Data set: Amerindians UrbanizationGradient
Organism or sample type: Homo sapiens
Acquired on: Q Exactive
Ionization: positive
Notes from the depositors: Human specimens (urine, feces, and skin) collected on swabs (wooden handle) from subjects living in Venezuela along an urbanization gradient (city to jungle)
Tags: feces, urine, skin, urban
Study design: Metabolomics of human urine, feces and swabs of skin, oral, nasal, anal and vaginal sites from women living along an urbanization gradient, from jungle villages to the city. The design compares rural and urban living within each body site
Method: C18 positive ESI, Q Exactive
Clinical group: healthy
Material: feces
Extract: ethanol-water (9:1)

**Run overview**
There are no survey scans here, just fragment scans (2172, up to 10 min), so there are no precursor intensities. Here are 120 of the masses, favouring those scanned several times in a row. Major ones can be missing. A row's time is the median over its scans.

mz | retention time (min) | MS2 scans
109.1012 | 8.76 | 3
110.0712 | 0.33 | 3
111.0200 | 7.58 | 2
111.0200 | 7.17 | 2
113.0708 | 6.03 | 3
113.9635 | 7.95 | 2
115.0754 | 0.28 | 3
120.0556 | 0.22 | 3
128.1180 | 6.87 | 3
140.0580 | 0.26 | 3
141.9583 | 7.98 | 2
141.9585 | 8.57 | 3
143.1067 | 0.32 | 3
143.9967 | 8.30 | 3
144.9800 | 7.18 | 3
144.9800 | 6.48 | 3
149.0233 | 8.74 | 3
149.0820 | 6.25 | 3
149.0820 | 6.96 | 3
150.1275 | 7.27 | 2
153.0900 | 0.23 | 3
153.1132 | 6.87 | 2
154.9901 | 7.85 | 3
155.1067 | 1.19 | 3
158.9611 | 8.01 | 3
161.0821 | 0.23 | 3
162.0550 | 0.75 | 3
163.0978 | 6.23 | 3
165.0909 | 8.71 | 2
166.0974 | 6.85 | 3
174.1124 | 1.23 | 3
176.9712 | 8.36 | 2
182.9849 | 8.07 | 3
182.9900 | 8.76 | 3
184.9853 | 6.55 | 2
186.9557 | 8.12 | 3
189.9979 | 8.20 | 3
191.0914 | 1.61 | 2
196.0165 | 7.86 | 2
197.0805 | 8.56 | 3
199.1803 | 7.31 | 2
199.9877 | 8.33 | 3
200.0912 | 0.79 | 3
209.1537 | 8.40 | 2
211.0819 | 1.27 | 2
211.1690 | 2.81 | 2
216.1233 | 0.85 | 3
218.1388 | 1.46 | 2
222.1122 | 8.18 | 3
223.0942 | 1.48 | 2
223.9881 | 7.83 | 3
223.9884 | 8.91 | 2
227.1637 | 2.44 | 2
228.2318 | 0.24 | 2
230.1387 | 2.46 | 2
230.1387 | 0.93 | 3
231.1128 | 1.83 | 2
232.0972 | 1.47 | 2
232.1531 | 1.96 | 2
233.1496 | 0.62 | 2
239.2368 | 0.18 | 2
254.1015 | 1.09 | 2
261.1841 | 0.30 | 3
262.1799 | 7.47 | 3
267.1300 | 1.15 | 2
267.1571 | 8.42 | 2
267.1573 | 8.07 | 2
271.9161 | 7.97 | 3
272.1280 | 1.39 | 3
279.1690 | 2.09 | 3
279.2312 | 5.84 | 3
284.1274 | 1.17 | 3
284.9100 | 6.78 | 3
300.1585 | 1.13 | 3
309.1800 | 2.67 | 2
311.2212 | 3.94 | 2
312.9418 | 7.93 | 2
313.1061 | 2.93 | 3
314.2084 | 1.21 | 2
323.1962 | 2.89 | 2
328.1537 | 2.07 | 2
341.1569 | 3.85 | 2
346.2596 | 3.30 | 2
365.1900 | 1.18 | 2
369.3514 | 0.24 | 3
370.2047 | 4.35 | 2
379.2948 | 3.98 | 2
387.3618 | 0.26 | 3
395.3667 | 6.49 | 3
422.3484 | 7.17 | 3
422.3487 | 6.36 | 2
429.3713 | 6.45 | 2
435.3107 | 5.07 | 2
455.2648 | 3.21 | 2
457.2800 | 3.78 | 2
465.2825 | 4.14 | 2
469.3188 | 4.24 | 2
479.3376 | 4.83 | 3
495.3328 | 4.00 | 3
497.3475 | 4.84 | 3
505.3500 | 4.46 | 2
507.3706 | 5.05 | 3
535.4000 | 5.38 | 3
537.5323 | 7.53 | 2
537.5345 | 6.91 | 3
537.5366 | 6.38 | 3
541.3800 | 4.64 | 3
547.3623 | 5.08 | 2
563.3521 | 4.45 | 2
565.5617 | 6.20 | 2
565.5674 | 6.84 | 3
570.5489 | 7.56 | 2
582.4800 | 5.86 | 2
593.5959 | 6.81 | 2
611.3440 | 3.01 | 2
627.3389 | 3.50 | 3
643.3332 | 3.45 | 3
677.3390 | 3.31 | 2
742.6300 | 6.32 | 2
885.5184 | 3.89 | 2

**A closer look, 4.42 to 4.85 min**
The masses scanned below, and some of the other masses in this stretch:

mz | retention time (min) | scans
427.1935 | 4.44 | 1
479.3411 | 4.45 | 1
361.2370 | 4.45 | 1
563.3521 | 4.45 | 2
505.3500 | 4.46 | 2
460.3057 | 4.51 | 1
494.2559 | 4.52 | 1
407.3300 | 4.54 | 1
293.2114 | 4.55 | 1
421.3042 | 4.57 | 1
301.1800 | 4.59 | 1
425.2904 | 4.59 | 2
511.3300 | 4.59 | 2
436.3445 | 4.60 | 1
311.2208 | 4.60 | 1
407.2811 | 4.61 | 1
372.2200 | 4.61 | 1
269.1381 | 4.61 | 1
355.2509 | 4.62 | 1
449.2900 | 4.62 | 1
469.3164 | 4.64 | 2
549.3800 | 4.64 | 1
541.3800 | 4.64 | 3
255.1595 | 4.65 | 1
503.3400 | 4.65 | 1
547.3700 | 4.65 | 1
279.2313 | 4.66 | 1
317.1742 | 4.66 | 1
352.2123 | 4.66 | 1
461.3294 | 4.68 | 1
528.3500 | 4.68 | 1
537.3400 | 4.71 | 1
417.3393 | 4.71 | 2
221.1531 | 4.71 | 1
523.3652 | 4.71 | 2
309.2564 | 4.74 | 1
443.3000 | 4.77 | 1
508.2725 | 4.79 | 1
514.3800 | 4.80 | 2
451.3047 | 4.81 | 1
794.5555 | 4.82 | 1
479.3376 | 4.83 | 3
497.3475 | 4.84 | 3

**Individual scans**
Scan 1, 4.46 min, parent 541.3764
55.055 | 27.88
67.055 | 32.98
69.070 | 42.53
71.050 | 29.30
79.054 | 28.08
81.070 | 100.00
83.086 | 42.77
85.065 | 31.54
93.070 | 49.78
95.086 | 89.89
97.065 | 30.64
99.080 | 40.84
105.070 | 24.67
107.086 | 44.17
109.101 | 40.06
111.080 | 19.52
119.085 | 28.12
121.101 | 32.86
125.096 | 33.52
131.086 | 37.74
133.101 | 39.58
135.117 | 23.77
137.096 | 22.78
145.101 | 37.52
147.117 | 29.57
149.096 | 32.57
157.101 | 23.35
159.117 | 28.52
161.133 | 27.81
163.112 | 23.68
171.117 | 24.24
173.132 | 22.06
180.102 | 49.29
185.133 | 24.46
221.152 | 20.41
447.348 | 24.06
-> By mass alone: 173.132 C13H17+, 171.117 C13H15+, 163.112 C11H15O+, 161.133 C12H17+, 159.117 C12H15+, 157.101 C12H13+, 149.096 C10H13O+, 147.117 C11H15+, 145.101 C11H13+, 135.117 C10H15+, 133.101 C10H13+, 131.086 C10H11+, 125.096 C8H13O+, 121.101 C9H13+, 119.085 C9H11+, 111.080 C7H11O+, 109.101 C8H13+, 107.086 C8H11+, 105.070 C8H9+, 99.080 C6H11O+, 97.065 C6H9O+, 95.086 C7H11+, 93.070 C7H9+, 85.065 C5H9O+, 83.086 C6H11+, 81.070 C6H9+, 79.054 C6H7+, 71.050 C4H7O+, 69.070 C5H9+, 67.055 C5H7+, 55.055 C4H7+.

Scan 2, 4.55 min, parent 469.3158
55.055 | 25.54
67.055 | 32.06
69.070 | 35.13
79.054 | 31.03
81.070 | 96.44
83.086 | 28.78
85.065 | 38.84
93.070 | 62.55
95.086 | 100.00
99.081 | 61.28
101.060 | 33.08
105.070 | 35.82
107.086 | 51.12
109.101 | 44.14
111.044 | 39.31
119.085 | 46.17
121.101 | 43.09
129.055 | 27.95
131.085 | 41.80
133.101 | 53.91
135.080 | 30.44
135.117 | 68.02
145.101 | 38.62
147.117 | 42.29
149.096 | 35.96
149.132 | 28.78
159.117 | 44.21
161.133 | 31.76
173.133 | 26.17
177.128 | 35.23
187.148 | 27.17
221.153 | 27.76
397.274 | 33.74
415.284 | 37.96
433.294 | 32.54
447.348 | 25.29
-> Tentative composition C26H45O7+. This ion alone may not settle the call.
Assigned peaks: 55.055 = C4H7+ | 67.055 = C5H7+ | 69.070 = C5H9+ | 79.054 = C6H7+ | 81.070 = C6H9+ | 83.086 = C6H11+ | 85.065 = C5H9O+ | 93.070 = C7H9+ | 95.086 = C7H11+ | 99.081 = C6H11O+ | 101.060 = C5H9O2+ | 105.070 = C8H9+ | 107.086 = C8H11+ | 109.101 = C8H13+ | 111.044 = C6H7O2+ | 119.085 = C9H11+ | 121.101 = C9H13+ | 129.055 = C6H9O3+ | 131.085 = C10H11+ | 133.101 = C10H13+ | 135.080 = C9H11O+ | 135.117 = C10H15+ | 145.101 = C11H13+ | 147.117 = C11H15+ | 149.096 = C10H13O+ | 149.132 = C11H17+ | 159.117 = C12H15+ | 161.133 = C12H17+ | 173.133 = C13H17+ | 177.128 = C12H17O+ | 187.148 = C14H19+ | 221.153 = C14H21O2+ | 397.274 = C26H37O3+ | 415.284 = C26H39O4+ loss of 3 H2O | 433.294 = C26H41O5+ loss of 2 H2O

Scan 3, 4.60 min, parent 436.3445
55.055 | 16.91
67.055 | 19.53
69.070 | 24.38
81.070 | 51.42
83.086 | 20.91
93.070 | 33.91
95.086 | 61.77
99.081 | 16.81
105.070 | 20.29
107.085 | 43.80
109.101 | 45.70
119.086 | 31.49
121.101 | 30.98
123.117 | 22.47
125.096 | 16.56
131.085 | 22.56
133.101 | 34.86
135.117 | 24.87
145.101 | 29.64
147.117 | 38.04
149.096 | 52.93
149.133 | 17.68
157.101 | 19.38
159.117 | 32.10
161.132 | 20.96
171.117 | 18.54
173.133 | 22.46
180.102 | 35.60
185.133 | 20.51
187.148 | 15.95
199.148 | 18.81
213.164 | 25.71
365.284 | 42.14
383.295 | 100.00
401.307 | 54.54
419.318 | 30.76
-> Ion formula C26H46NO4+; adduct and structure open.
Assigned peaks: 55.055 = C4H7+ | 67.055 = C5H7+ | 69.070 = C5H9+ | 81.070 = C6H9+ | 83.086 = C6H11+ | 93.070 = C7H9+ | 95.086 = C7H11+ | 99.081 = C6H11O+ | 105.070 = C8H9+ | 107.085 = C8H11+ | 109.101 = C8H13+ | 119.086 = C9H11+ | 121.101 = C9H13+ | 123.117 = C9H15+ | 125.096 = C8H13O+ | 131.085 = C10H11+ | 133.101 = C10H13+ | 135.117 = C10H15+ | 145.101 = C11H13+ | 147.117 = C11H15+ | 149.096 = C10H13O+ | 149.133 = C11H17+ | 157.101 = C12H13+ | 159.117 = C12H15+ | 161.132 = C12H17+ | 171.117 = C13H15+ | 173.133 = C13H17+ | 180.102 = C10H14NO2+ | 185.133 = C14H17+ | 187.148 = C14H19+ | 199.148 = C15H19+ | 213.164 = C16H21+ | 365.284 = C26H37O+ | 383.295 = C26H39O2+ loss of 2 H2O + NH3 | 401.307 = C26H41O3+ loss of H2O + NH3

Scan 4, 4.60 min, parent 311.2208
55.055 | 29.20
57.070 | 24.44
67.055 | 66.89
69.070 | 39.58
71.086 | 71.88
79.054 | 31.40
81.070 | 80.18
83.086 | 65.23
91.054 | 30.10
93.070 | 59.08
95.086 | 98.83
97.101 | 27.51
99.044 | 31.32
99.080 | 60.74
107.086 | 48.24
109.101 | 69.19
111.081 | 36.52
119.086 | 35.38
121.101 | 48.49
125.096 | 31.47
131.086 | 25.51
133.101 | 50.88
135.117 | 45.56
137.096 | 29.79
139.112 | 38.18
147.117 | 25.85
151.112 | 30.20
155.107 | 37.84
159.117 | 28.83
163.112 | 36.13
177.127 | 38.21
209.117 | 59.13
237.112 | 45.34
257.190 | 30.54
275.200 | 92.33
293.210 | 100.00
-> Ion formula C18H31O4+; adduct and structure open.
Assigned peaks: 55.055 = C4H7+ | 57.070 = C4H9+ | 67.055 = C5H7+ | 69.070 = C5H9+ | 71.086 = C5H11+ | 79.054 = C6H7+ | 81.070 = C6H9+ | 83.086 = C6H11+ | 91.054 = C7H7+ | 93.070 = C7H9+ | 95.086 = C7H11+ | 97.101 = C7H13+ | 99.044 = C5H7O2+ | 99.080 = C6H11O+ | 107.086 = C8H11+ | 109.101 = C8H13+ | 111.081 = C7H11O+ | 119.086 = C9H11+ loss of C9H20O4 | 121.101 = C9H13+ loss of C9H18O4 | 125.096 = C8H13O+ loss of C10H18O3 | 131.086 = C10H11+ | 133.101 = C10H13+ loss of C8H18O4 | 135.117 = C10H15+ loss of C8H16O4 | 137.096 = C9H13O+ loss of C9H18O3 | 139.112 = C9H15O+ loss of C9H16O3 | 147.117 = C11H15+ loss of C7H16O4 | 151.112 = C10H15O+ loss of C8H16O3 | 155.107 = C9H15O2+ loss of C9H16O2 | 159.117 = C12H15+ | 163.112 = C11H15O+ loss of C7H16O3 | 177.127 = C12H17O+ loss of C6H14O3 | 209.117 = C12H17O3+ loss of C6H14O | 257.190 = C18H25O+ loss of 3 H2O | 275.200 = C18H27O2+ loss of 2 H2O | 293.210 = C18H29O3+ loss of H2O

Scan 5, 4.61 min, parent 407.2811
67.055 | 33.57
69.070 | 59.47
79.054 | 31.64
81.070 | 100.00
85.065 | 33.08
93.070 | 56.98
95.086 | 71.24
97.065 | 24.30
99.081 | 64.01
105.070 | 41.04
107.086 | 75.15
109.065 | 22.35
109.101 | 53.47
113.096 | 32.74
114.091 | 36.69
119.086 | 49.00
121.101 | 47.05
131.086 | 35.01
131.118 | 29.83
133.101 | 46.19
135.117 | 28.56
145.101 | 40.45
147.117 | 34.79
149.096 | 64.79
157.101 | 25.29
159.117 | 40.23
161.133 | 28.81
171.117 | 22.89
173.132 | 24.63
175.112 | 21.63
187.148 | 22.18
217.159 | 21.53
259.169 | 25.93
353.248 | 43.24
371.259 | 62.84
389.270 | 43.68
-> Ion formula C24H39O5+; adduct and structure open.
Assigned peaks: 67.055 = C5H7+ | 69.070 = C5H9+ | 79.054 = C6H7+ | 81.070 = C6H9+ | 85.065 = C5H9O+ | 93.070 = C7H9+ | 95.086 = C7H11+ | 97.065 = C6H9O+ | 99.081 = C6H11O+ | 105.070 = C8H9+ | 107.086 = C8H11+ | 109.065 = C7H9O+ | 109.101 = C8H13+ | 113.096 = C7H13O+ | 119.086 = C9H11+ | 121.101 = C9H13+ | 131.086 = C10H11+ | 133.101 = C10H13+ | 135.117 = C10H15+ | 145.101 = C11H13+ | 147.117 = C11H15+ | 149.096 = C10H13O+ | 157.101 = C12H13+ | 159.117 = C12H15+ | 161.133 = C12H17+ | 171.117 = C13H15+ | 173.132 = C13H17+ | 175.112 = C12H15O+ | 187.148 = C14H19+ | 217.159 = C15H21O+ loss of C9H18O4 | 259.169 = C17H23O2+ loss of C7H16O3 | 353.248 = C24H33O2+ loss of 3 H2O | 371.259 = C24H35O3+ loss of 2 H2O | 389.270 = C24H37O4+ loss of H2O

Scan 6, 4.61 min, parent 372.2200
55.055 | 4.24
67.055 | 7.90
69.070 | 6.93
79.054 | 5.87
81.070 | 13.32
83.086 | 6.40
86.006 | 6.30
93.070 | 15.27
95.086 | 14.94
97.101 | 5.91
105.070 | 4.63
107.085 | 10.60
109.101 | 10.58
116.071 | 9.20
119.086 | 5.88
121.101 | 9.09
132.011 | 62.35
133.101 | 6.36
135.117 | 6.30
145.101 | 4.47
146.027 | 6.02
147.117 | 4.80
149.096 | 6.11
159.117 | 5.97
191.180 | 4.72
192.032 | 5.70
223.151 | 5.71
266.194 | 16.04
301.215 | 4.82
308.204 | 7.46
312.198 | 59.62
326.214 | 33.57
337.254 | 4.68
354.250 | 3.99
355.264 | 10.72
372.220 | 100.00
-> C19H34NO4S+; most likely C19H33NO4S as [M+H]+. No structure assigned.
Assigned peaks: 55.055 = C4H7+ | 67.055 = C5H7+ | 69.070 = C5H9+ | 79.054 = C6H7+ | 81.070 = C6H9+ | 83.086 = C6H11+ | 86.006 = C3H4NS+ | 93.070 = C7H9+ | 95.086 = C7H11+ | 97.101 = C7H13+ | 105.070 = C8H9+ | 107.085 = C8H11+ | 109.101 = C8H13+ | 116.071 = C5H10NO2+ | 119.086 = C9H11+ | 121.101 = C9H13+ | 132.011 = C4H6NO2S+ | 133.101 = C10H13+ | 135.117 = C10H15+ | 145.101 = C11H13+ | 146.027 = C5H8NO2S+ | 147.117 = C11H15+ | 149.096 = C10H13O+ | 159.117 = C12H15+ | 191.180 = C14H23+ loss of C5H11NO4S | 192.032 = C6H10NO4S+ loss of C13H24 | 223.151 = C14H23S+ loss of C5H11NO4 | 266.194 = C16H28NS+ loss of C3H6O4 | 308.204 = C18H30NOS+ loss of CH2O2 + H2O | 312.198 = C17H30NO2S+ loss of C2H4O2 | 326.214 = C18H32NO2S+ loss of CH2O2 | 372.220 = C19H34NO4S+ precursor

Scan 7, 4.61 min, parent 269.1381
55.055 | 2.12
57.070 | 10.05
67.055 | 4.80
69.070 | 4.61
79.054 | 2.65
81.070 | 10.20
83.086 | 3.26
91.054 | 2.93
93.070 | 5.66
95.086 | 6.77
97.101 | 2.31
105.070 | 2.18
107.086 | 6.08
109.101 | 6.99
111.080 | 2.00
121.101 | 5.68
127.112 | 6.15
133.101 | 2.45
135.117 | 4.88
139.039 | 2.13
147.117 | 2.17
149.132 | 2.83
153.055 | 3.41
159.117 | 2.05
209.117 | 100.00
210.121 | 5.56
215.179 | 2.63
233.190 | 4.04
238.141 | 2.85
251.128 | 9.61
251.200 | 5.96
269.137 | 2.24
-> Ion formula C14H21O5+; adduct and structure open.
Assigned peaks: 57.070 = C4H9+ | 67.055 = C5H7+ | 69.070 = C5H9+ | 81.070 = C6H9+ loss of C8H12O5 | 93.070 = C7H9+ loss of C7H12O5 | 95.086 = C7H11+ loss of C7H10O5 | 107.086 = C8H11+ loss of C6H10O5 | 109.101 = C8H13+ loss of C6H8O5 | 121.101 = C9H13+ loss of C5H8O5 | 127.112 = C8H15O+ loss of C6H6O4 | 135.117 = C10H15+ loss of C4H6O5 | 209.117 = C12H17O3+ loss of C2H4O2 | 251.128 = C14H19O4+ loss of H2O | 269.137 = C14H21O5+ precursor

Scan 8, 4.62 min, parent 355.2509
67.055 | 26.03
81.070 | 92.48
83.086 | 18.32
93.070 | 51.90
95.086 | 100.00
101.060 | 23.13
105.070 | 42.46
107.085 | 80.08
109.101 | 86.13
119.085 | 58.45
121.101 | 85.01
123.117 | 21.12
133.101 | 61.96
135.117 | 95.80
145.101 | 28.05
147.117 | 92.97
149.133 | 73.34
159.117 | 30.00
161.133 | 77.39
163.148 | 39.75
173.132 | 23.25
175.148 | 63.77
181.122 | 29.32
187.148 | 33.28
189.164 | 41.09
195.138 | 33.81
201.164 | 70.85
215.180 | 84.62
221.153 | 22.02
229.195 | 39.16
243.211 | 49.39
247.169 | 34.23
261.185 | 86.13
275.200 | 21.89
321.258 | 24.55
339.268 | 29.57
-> By mass alone: 163.148 C12H19+, 161.133 C12H17+, 149.133 C11H17+, 147.117 C11H15+, 145.101 C11H13+, 135.117 C10H15+, 133.101 C10H13+, 123.117 C9H15+, 121.101 C9H13+, 119.085 C9H11+, 109.101 C8H13+, 107.085 C8H11+, 105.070 C8H9+, 101.060 C5H9O2+, 95.086 C7H11+, 93.070 C7H9+, 83.086 C6H11+, 81.070 C6H9+, 67.055 C5H7+. Formula candidates: C19H36N2O2P+, score 0.48.

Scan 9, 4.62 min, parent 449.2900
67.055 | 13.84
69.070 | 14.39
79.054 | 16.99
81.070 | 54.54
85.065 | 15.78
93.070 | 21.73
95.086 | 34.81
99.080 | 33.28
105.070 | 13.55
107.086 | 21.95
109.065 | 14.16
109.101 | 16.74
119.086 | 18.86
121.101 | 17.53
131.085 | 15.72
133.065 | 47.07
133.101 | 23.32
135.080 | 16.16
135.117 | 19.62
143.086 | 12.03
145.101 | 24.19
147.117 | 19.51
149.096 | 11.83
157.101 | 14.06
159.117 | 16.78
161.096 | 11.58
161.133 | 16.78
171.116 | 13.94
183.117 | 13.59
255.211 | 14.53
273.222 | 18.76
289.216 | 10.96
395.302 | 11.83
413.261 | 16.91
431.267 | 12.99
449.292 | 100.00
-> Ion formula C26H41O6+; adduct and structure open.
Assigned peaks: 67.055 = C5H7+ | 69.070 = C5H9+ | 79.054 = C6H7+ | 81.070 = C6H9+ | 85.065 = C5H9O+ | 93.070 = C7H9+ | 95.086 = C7H11+ | 99.080 = C6H11O+ | 105.070 = C8H9+ | 107.086 = C8H11+ | 109.065 = C7H9O+ | 109.101 = C8H13+ | 119.086 = C9H11+ | 121.101 = C9H13+ | 131.085 = C10H11+ | 133.065 = C9H9O+ | 133.101 = C10H13+ | 135.080 = C9H11O+ | 135.117 = C10H15+ | 143.086 = C11H11+ | 145.101 = C11H13+ | 147.117 = C11H15+ | 149.096 = C10H13O+ | 157.101 = C12H13+ | 159.117 = C12H15+ | 161.096 = C11H13O+ | 161.133 = C12H17+ | 171.116 = C13H15+ | 183.117 = C14H15+ | 255.211 = C19H27+ loss of C7H14O6 | 273.222 = C19H29O+ loss of C7H12O5 | 289.216 = C19H29O2+ loss of C7H12O4 | 449.292 = C26H41O6+ precursor

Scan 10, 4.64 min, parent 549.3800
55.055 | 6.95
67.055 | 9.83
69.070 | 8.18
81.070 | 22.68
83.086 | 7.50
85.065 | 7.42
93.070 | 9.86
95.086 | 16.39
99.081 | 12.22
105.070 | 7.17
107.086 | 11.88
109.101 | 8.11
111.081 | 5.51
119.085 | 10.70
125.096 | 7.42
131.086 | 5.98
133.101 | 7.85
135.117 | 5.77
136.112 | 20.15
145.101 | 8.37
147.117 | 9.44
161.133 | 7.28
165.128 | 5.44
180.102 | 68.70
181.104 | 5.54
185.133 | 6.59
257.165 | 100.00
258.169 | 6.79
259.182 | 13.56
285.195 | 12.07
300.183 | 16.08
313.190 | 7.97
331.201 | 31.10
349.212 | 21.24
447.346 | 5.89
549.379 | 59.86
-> Tentative composition C32H53O7+. This ion alone may not settle the call. Much of the strong signal is not assigned to this ion.

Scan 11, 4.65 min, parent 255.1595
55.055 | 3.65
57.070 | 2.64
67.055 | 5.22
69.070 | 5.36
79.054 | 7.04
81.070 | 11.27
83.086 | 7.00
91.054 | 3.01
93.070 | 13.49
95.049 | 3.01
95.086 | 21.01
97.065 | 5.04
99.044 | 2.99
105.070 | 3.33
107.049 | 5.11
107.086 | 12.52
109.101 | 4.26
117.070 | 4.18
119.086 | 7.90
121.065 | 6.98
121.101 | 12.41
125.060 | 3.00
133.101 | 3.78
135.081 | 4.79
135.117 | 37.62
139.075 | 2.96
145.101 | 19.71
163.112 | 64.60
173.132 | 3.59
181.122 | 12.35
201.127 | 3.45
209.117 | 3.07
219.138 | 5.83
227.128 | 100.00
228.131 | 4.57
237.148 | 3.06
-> Ion formula C14H23O4+; adduct and structure open.
Assigned peaks: 67.055 = C5H7+ loss of C9H16O4 | 69.070 = C5H9+ loss of C9H14O4 | 79.054 = C6H7+ loss of C8H16O4 | 81.070 = C6H9+ loss of C8H14O4 | 83.086 = C6H11+ loss of C8H12O4 | 93.070 = C7H9+ loss of C7H14O4 | 95.086 = C7H11+ loss of C7H12O4 | 97.065 = C6H9O+ loss of C8H14O3 | 107.049 = C7H7O+ loss of C7H16O3 | 107.086 = C8H11+ loss of C6H12O4 | 109.101 = C8H13+ loss of C6H10O4 | 117.070 = C9H9+ | 119.086 = C9H11+ loss of C5H12O4 | 121.065 = C8H9O+ loss of C6H14O3 | 121.101 = C9H13+ loss of C5H10O4 | 135.081 = C9H11O+ loss of C5H12O3 | 135.117 = C10H15+ loss of C4H8O4 | 145.101 = C11H13+ | 163.112 = C11H15O+ loss of C3H8O3 | 181.122 = C11H17O2+ loss of C3H6O2 | 219.138 = C14H19O2+ loss of 2 H2O | 227.128 = C12H19O4+ loss of C2H4

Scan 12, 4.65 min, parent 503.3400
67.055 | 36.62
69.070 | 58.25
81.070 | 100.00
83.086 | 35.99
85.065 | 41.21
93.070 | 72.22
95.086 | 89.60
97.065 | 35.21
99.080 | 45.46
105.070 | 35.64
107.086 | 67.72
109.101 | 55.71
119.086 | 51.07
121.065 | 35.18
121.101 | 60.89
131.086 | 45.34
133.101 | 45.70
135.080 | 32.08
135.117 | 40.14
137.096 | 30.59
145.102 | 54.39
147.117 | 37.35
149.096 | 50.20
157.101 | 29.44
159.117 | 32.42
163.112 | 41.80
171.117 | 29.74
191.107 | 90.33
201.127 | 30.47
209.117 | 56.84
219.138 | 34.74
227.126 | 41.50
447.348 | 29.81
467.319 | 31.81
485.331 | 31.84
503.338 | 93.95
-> Losses from the precursor: H2O to 485.331, 2 H2O to 467.319. By mass alone: 171.117 C13H15+, 159.117 C12H15+, 157.101 C12H13+, 149.096 C10H13O+, 147.117 C11H15+, 145.102 C11H13+, 137.096 C9H13O+, 135.117 C10H15+, 135.080 C9H11O+, 133.101 C10H13+, 131.086 C10H11+, 121.101 C9H13+, 121.065 C8H9O+, 119.086 C9H11+, 109.101 C8H13+, 107.086 C8H11+, 105.070 C8H9+, 99.080 C6H11O+, 97.065 C6H9O+, 95.086 C7H11+, 93.070 C7H9+, 85.065 C5H9O+, 83.086 C6H11+, 81.070 C6H9+, 69.070 C5H9+, 67.055 C5H7+.

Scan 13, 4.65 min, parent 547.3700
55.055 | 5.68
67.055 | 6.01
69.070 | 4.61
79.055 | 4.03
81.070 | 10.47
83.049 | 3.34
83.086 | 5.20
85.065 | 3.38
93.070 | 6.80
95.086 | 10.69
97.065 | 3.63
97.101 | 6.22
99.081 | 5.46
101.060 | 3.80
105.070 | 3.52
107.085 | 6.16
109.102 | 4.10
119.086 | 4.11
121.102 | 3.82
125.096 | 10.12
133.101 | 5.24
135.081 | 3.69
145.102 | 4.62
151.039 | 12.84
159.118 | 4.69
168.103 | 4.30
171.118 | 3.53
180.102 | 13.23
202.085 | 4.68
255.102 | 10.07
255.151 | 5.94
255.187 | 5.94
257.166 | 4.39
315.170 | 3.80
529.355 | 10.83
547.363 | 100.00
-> By mass alone: 168.103 C9H14NO2+, 159.118 C12H15+, 145.102 C11H13+, 135.081 C9H11O+, 133.101 C10H13+, 125.096 C8H13O+, 121.102 C9H13+, 119.086 C9H11+, 109.102 C8H13+, 107.085 C8H11+, 105.070 C8H9+, 101.060 C5H9O2+, 99.081 C6H11O+, 97.101 C7H13+, 97.065 C6H9O+, 95.086 C7H11+, 93.070 C7H9+, 85.065 C5H9O+, 83.086 C6H11+, 83.049 C5H7O+, 81.070 C6H9+, 79.055 C6H7+, 69.070 C5H9+, 67.055 C5H7+, 55.055 C4H7+.

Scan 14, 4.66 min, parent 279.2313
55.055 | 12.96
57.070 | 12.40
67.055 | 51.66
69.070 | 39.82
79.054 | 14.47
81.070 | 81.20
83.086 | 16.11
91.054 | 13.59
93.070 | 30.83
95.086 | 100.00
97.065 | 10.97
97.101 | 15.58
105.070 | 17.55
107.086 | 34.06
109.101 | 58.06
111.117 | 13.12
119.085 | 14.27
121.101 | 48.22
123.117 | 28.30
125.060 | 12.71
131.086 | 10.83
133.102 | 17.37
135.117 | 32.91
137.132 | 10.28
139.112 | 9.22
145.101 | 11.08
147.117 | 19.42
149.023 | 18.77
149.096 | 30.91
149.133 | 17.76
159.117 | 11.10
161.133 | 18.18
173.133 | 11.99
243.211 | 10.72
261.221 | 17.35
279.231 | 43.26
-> Ion formula C18H31O2+; adduct and structure open.
Assigned peaks: 55.055 = C4H7+ | 57.070 = C4H9+ | 67.055 = C5H7+ | 69.070 = C5H9+ | 79.054 = C6H7+ | 81.070 = C6H9+ loss of C12H22O2 | 83.086 = C6H11+ loss of C12H20O2 | 91.054 = C7H7+ loss of C11H24O2 | 93.070 = C7H9+ loss of C11H22O2 | 95.086 = C7H11+ loss of C11H20O2 | 97.065 = C6H9O+ loss of C12H22O | 97.101 = C7H13+ loss of C11H18O2 | 105.070 = C8H9+ loss of C10H22O2 | 107.086 = C8H11+ loss of C10H20O2 | 109.101 = C8H13+ loss of C10H18O2 | 111.117 = C8H15+ loss of C10H16O2 | 119.085 = C9H11+ loss of C9H20O2 | 121.101 = C9H13+ loss of C9H18O2 | 123.117 = C9H15+ loss of C9H16O2 | 125.060 = C7H9O2+ loss of C11H22 | 131.086 = C10H11+ | 133.102 = C10H13+ loss of C8H18O2 | 135.117 = C10H15+ loss of C8H16O2 | 137.132 = C10H17+ loss of C8H14O2 | 139.112 = C9H15O+ loss of C9H16O | 145.101 = C11H13+ | 147.117 = C11H15+ loss of C7H16O2 | 149.096 = C10H13O+ loss of C8H18O | 149.133 = C11H17+ loss of C7H14O2 | 161.133 = C12H17+ loss of C6H14O2 | 243.211 = C18H27+ loss of 2 H2O | 261.221 = C18H29O+ loss of H2O | 279.231 = C18H31O2+ precursor

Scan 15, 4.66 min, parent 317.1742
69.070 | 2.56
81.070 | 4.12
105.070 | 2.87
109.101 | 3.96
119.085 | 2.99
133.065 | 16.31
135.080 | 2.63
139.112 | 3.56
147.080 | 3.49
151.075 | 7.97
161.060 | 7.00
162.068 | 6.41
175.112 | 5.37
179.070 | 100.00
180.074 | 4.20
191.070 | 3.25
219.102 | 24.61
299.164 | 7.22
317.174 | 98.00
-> Ion formula C19H25O4+; adduct and structure open.
Assigned peaks: 81.070 = C6H9+ | 133.065 = C9H9O+ loss of C10H16O3 | 151.075 = C9H11O2+ loss of C10H14O2 | 161.060 = C10H9O2+ loss of C9H16O2 | 175.112 = C12H15O+ loss of C7H10O3 | 179.070 = C10H11O3+ loss of C9H14O | 219.102 = C13H15O3+ loss of C6H10O | 299.164 = C19H23O3+ loss of H2O | 317.174 = C19H25O4+ precursor

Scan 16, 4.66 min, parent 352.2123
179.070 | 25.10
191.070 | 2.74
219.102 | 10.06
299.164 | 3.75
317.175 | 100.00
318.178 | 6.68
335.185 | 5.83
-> C19H30NO5+; most likely C19H26O5 as [M+NH4]+. No structure assigned.
Assigned peaks: 179.070 = C10H11O3+ loss of C9H19NO2 | 219.102 = C13H15O3+ loss of C6H15NO2 | 317.175 = C19H25O4+ loss of H2O + NH3 | 335.185 = C19H27O5+ loss of NH3

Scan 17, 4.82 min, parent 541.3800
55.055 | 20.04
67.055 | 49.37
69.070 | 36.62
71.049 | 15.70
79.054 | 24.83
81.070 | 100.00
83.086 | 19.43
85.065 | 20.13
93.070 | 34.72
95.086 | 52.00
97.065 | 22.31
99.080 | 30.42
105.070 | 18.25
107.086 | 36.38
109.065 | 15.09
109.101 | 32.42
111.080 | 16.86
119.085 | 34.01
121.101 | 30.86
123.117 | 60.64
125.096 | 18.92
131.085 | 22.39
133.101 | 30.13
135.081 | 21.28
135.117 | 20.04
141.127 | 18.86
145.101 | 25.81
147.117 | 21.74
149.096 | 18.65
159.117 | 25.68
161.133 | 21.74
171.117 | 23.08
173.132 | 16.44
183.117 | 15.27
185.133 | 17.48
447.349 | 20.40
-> By mass alone: 173.132 C13H17+, 171.117 C13H15+, 161.133 C12H17+, 159.117 C12H15+, 149.096 C10H13O+, 147.117 C11H15+, 145.101 C11H13+, 135.117 C10H15+, 135.081 C9H11O+, 133.101 C10H13+, 131.085 C10H11+, 125.096 C8H13O+, 123.117 C9H15+, 121.101 C9H13+, 119.085 C9H11+, 111.080 C7H11O+, 109.101 C8H13+, 109.065 C7H9O+, 107.086 C8H11+, 105.070 C8H9+, 99.080 C6H11O+, 97.065 C6H9O+, 95.086 C7H11+, 93.070 C7H9+, 85.065 C5H9O+, 83.086 C6H11+, 81.070 C6H9+, 79.054 C6H7+, 71.049 C4H7O+, 69.070 C5H9+, 67.055 C5H7+, 55.055 C4H7+. Formula candidates: C34H54O3P+, score 0.13.

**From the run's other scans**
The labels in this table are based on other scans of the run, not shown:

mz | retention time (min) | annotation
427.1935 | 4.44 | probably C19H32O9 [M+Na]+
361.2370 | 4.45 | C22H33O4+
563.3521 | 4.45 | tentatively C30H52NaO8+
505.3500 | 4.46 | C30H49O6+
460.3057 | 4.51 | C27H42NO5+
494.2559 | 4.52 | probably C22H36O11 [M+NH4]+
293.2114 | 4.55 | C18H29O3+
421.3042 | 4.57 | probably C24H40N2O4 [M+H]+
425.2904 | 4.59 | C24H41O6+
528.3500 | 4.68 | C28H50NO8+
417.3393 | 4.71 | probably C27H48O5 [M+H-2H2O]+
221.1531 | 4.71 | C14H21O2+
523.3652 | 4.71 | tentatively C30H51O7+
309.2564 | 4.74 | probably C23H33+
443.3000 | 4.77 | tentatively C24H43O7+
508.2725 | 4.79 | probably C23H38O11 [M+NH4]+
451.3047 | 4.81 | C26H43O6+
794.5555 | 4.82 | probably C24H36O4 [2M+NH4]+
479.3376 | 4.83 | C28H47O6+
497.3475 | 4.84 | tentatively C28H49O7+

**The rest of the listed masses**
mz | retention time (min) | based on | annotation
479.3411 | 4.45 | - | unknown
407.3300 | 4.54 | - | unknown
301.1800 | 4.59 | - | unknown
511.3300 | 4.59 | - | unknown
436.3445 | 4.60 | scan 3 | C26H46NO4+
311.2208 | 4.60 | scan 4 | C18H31O4+
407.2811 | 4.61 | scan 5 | C24H39O5+
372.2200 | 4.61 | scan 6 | probably C19H33NO4S [M+H]+
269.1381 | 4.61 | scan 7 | C14H21O5+
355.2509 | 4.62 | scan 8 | unknown
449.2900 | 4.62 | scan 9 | C26H41O6+
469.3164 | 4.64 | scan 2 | tentatively C26H45O7+
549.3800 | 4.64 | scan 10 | tentatively C32H53O7+ (the spectrum may be mixed)
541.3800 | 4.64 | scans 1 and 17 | unknown
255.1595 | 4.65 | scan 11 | C14H23O4+
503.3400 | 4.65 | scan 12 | unknown
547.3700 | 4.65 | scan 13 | unknown
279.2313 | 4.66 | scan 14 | C18H31O2+
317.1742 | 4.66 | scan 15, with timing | probably [M+H-H2O]+ of the molecule that gives 352.2123 (C19H26O5)
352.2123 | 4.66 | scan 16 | probably C19H26O5 [M+NH4]+
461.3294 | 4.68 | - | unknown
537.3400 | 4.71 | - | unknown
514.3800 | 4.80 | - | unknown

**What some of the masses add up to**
- At 4.66 min, 2 masses probably come from one molecule, C19H26O5: 352.2123 [M+NH4]+ and 317.1742 [M+H-H2O]+.